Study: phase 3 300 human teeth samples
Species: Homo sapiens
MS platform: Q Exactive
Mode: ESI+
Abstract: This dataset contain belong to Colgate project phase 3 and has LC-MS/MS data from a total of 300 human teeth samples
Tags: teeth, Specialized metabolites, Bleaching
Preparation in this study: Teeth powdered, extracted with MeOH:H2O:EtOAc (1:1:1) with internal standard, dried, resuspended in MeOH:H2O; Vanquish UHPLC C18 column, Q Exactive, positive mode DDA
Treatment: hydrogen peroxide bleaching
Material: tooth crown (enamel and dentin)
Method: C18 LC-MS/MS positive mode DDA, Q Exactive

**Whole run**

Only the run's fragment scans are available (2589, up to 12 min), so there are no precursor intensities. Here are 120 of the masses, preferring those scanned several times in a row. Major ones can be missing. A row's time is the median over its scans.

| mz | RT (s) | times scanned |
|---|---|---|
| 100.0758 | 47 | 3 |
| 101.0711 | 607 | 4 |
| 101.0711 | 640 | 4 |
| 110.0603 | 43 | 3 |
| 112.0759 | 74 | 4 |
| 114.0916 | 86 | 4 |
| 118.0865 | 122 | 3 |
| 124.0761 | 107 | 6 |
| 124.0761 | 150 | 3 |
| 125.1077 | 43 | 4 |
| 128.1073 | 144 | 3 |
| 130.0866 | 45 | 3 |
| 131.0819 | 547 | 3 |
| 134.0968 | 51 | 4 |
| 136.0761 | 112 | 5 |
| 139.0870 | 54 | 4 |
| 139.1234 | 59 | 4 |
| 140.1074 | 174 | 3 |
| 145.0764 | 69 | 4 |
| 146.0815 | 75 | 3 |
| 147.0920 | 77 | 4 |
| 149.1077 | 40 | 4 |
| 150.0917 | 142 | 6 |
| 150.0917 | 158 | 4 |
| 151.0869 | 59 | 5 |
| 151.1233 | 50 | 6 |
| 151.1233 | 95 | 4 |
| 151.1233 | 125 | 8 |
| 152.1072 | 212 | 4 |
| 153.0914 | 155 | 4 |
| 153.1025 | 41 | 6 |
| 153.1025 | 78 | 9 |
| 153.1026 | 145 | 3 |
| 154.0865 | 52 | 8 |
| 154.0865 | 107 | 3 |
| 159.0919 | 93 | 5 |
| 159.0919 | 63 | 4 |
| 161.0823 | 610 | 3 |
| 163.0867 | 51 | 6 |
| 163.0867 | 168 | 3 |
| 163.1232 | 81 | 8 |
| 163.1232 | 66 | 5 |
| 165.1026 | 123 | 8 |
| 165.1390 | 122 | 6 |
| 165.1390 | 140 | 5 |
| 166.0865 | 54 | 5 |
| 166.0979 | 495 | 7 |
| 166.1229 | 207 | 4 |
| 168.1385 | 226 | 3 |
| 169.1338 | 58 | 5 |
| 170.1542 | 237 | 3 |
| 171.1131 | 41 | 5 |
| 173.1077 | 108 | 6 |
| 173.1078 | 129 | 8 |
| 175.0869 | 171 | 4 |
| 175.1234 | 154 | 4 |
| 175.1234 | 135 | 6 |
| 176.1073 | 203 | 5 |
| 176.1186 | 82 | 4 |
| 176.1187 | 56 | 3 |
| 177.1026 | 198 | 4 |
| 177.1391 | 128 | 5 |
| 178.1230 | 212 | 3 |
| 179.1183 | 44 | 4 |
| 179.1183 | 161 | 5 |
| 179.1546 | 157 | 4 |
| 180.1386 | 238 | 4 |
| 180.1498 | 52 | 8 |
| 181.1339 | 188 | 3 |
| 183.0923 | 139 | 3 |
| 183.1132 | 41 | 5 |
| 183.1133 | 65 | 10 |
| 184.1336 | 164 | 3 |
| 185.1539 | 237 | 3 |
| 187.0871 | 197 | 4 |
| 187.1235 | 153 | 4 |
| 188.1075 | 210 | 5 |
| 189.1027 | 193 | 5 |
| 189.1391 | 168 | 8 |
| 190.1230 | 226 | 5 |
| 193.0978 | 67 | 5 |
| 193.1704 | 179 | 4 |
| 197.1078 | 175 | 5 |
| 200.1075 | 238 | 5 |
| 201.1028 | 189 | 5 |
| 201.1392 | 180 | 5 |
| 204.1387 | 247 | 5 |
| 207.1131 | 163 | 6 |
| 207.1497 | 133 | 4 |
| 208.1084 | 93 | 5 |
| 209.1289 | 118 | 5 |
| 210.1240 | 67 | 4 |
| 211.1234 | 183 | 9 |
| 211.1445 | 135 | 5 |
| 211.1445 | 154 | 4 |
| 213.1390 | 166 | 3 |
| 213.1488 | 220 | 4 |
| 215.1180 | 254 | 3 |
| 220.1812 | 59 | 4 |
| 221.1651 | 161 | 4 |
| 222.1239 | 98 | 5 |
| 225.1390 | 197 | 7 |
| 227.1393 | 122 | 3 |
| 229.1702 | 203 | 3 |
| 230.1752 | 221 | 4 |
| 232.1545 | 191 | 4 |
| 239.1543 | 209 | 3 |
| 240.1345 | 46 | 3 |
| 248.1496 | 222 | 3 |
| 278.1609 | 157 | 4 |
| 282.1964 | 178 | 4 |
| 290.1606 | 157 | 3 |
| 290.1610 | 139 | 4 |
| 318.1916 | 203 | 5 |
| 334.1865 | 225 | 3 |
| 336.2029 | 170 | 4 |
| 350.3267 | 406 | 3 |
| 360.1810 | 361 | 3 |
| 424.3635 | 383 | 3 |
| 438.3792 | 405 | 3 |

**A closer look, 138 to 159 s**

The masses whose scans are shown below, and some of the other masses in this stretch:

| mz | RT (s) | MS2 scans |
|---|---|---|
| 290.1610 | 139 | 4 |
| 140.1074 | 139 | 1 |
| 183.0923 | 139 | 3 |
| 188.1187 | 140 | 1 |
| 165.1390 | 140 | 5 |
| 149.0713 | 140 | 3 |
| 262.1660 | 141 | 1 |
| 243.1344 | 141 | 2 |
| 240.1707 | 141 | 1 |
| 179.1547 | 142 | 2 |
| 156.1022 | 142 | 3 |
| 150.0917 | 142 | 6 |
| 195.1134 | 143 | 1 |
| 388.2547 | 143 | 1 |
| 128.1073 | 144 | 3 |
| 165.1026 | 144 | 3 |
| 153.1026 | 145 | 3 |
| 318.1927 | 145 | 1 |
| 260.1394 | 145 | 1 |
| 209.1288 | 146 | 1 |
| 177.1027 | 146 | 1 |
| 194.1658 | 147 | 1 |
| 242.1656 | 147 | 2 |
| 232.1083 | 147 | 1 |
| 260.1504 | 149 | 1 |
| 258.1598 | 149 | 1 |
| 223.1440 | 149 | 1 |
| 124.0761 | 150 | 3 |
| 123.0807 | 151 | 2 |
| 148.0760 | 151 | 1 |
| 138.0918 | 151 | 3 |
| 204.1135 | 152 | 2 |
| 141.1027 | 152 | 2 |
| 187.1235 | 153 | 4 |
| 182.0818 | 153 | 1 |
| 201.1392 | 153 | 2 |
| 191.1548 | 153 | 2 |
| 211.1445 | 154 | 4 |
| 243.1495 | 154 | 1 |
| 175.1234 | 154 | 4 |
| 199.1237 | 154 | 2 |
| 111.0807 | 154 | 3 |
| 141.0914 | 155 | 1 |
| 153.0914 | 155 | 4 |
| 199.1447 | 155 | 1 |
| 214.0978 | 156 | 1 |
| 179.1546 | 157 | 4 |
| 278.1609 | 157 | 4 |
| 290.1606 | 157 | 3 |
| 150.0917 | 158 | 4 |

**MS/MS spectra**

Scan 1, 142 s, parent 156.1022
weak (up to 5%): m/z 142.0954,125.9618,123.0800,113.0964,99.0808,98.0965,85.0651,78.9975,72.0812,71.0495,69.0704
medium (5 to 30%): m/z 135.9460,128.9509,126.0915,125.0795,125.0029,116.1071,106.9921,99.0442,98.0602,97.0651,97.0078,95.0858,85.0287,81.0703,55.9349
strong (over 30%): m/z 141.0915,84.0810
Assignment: The ion is C8H14NO2+. Estimated probability 0.99.

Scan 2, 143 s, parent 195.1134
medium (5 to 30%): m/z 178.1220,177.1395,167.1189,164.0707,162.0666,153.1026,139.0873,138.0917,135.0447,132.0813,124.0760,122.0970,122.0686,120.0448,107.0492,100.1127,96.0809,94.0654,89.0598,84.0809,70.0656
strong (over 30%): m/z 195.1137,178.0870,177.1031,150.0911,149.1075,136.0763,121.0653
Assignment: The ion is C10H15N2O2+. Estimated probability 1.00.

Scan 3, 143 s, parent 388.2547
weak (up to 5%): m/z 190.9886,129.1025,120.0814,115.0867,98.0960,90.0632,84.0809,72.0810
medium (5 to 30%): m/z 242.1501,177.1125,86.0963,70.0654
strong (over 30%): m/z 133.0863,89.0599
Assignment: Likely Octaethylene glycol, OCCOCCOCCOCCOCCOCCOCCOCCO (C16H34O9, [M+NH4]+). Estimated probability 0.88. Class: Organooxygen compounds.
Possible structures for C16H34O9 [M+NH4]+ (probability): Octaethylene glycol, OCCOCCOCCOCCOCCOCCOCCOCCO: 0.88; none of these: 0.12

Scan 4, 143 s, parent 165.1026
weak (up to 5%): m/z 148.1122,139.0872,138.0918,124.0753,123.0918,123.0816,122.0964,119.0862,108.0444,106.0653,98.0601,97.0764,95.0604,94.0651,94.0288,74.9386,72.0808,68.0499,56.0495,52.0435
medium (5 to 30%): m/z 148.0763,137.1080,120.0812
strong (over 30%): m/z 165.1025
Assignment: The ion is C9H13N2O+. Estimated probability 1.00.

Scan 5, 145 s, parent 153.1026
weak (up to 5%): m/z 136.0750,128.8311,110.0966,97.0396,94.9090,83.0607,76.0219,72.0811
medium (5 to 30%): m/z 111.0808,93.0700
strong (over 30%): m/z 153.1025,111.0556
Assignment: The ion is C8H13N2O+. Estimated probability 0.99.

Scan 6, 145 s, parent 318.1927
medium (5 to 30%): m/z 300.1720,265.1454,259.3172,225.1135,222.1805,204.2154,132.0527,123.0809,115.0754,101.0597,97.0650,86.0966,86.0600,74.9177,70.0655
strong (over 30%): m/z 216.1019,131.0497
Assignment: Ion formula probably C15H28NO6+. This scan alone may not settle the call. Estimated probability 0.75.

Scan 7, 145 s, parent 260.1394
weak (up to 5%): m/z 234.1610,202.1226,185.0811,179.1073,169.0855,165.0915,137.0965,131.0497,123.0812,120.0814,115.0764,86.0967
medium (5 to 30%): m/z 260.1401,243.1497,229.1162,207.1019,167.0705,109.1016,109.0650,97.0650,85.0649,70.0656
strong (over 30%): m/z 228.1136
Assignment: Losses from the precursor: CH4O to 228.1136. C14H18N3O2+; most likely C14H17N3O2 as [M+H]+. No structure assigned. Estimated probability 0.72.

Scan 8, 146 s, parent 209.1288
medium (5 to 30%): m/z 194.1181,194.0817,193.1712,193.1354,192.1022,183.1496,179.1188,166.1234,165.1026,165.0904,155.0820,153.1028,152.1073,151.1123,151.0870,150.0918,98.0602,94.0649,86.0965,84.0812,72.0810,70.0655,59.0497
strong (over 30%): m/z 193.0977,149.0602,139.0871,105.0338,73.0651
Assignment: Losses from the precursor: HNCO to 166.1234. Ion formula probably C11H17N2O2+. This scan alone may not settle the call. Estimated probability 0.87.

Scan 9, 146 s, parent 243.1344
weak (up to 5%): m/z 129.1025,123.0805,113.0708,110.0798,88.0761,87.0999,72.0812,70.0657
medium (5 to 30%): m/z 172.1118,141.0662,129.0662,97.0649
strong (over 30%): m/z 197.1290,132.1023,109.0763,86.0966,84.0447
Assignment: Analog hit: Pyroglutamylvaline | CC(C)C(NC(=O)C1CCC(=O)N1)C(=O)O | [M+H]+ | delta +14.0157 | +CH2. 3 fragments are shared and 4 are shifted. So [M+H]+ of C11H18N2O4. Treat the relationship as a lead only.

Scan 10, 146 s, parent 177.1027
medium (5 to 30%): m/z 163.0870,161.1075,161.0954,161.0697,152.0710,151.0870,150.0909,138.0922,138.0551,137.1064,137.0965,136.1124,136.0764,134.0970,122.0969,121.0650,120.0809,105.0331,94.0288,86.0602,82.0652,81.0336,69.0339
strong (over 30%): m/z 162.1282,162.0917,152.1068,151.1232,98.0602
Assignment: Losses from the precursor: HCN to 150.0909, HNCO to 134.0970. Ion formula probably C10H13N2O+. Another ion of the same compound would help confirm this.

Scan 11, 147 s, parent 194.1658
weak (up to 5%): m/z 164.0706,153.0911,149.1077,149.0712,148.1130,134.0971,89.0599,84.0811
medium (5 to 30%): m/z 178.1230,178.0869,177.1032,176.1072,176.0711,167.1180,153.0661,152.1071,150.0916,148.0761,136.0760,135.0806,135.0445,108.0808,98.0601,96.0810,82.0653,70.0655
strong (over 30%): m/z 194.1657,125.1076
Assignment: Ion formula probably C11H20N3+. Another ion of the same compound would help confirm this.

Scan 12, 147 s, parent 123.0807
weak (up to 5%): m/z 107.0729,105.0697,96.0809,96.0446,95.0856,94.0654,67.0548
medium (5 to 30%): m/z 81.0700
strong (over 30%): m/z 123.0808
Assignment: The ion is C8H11O+. Estimated probability 0.96.
Possible structures for C8H10O [M+H]+ (probability): 1,2,3,5-tetrahydropentalen-2-ol, OC1CC2=CCC=C2C1: 0.08; 1-methylbicyclo[2.2.1]hept-2-en-7-one, CC12C=CC(CC1)C2=O: 0.04; none of these: 0.88

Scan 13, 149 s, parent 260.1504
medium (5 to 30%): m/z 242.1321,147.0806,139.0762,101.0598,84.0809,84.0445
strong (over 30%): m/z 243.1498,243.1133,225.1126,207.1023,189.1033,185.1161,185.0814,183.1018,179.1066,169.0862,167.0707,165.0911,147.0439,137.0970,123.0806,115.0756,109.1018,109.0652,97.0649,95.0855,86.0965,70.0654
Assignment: Losses from the precursor: H2O + NH3 to 225.1126, C3H9NO2 to 169.0862. Ion formula probably C12H22NO5+. Estimated probability 0.75.

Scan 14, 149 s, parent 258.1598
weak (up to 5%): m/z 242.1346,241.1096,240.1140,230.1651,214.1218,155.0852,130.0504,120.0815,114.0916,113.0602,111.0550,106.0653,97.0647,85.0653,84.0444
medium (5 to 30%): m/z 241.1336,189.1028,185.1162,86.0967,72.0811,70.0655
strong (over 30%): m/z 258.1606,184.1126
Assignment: Losses from the precursor: NH3 to 241.1336. Ion formula probably C15H20N3O+. Estimated probability 0.55.

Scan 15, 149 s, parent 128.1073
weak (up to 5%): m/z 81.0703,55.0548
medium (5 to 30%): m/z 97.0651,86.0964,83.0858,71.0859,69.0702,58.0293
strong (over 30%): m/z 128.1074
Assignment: The ion is C7H14NO+. Estimated probability 1.00.

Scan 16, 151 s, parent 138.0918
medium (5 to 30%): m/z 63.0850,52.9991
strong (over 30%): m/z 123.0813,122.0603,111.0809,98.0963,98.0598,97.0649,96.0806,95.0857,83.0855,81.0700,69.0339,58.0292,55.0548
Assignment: The ion is C8H12NO+. Estimated probability 0.96.

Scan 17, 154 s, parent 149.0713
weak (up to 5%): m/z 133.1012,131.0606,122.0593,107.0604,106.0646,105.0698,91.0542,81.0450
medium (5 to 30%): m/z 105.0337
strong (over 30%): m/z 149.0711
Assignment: The ion is C8H9N2O+. Estimated probability 1.00.

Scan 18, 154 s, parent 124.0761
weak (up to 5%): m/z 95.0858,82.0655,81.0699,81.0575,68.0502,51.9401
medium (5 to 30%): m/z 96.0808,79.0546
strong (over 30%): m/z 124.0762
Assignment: The ion is C7H10NO+. Estimated probability 0.91.

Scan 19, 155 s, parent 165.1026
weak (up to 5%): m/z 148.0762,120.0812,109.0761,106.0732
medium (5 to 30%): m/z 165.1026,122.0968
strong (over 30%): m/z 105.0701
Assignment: The ion is C9H13N2O+. Estimated probability 0.99.

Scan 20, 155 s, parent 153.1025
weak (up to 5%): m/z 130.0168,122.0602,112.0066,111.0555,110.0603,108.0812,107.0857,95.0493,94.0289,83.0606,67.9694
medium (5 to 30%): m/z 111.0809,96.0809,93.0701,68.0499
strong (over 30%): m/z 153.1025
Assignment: The ion is C8H13N2O+. Estimated probability 1.00.

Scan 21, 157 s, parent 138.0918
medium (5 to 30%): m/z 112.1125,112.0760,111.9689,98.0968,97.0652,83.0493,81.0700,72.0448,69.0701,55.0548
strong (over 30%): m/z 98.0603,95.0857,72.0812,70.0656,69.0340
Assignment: The ion is C8H12NO+. Estimated probability 0.97.

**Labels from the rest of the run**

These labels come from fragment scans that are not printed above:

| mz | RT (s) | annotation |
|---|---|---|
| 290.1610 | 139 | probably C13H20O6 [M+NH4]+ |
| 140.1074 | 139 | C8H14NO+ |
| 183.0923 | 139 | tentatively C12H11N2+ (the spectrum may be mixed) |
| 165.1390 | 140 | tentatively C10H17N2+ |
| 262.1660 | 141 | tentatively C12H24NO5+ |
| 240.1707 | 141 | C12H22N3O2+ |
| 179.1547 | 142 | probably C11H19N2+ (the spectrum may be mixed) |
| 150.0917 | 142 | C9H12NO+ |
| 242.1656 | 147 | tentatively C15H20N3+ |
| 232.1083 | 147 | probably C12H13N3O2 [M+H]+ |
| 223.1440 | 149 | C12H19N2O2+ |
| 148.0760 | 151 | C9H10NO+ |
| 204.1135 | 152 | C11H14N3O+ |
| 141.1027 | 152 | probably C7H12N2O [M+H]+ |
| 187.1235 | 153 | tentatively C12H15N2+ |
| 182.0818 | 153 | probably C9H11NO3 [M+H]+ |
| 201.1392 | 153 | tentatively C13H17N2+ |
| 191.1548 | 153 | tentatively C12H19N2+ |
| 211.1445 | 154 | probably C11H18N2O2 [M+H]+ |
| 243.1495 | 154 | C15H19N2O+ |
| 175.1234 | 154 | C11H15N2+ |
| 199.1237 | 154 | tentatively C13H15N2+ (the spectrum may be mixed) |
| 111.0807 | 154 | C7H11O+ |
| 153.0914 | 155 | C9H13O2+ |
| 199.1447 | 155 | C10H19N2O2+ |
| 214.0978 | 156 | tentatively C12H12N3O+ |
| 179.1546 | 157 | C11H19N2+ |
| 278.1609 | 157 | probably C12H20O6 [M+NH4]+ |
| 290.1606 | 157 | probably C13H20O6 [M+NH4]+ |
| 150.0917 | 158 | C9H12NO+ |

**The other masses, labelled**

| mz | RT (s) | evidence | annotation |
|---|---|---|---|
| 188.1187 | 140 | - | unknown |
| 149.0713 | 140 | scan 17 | C8H9N2O+ |
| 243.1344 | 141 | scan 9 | probably C11H18N2O4 [M+H]+ |
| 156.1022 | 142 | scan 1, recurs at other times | C8H14NO2+ (perhaps background, or a peak's tail) |
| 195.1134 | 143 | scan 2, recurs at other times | C10H15N2O2+ (perhaps background, or a peak's tail) |
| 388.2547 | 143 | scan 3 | likely Octaethylene glycol, C16H34O9 [M+NH4]+, usually a lab contaminant |
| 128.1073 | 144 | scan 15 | C7H14NO+ |
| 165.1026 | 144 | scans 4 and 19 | C9H13N2O+ |
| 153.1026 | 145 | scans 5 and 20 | C8H13N2O+ |
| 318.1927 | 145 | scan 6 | tentatively C15H28NO6+ |
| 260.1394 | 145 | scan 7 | probably C14H17N3O2 [M+H]+ |
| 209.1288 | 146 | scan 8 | tentatively C11H17N2O2+ |
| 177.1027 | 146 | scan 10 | tentatively C10H13N2O+ |
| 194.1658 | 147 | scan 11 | tentatively C11H20N3+ |
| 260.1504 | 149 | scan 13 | tentatively C12H22NO5+ |
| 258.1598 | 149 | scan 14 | tentatively C15H20N3O+ |
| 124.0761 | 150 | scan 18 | C7H10NO+ |
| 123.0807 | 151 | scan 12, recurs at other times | C8H11O+ (perhaps background, or a peak's tail) |
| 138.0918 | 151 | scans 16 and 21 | C8H12NO+ |
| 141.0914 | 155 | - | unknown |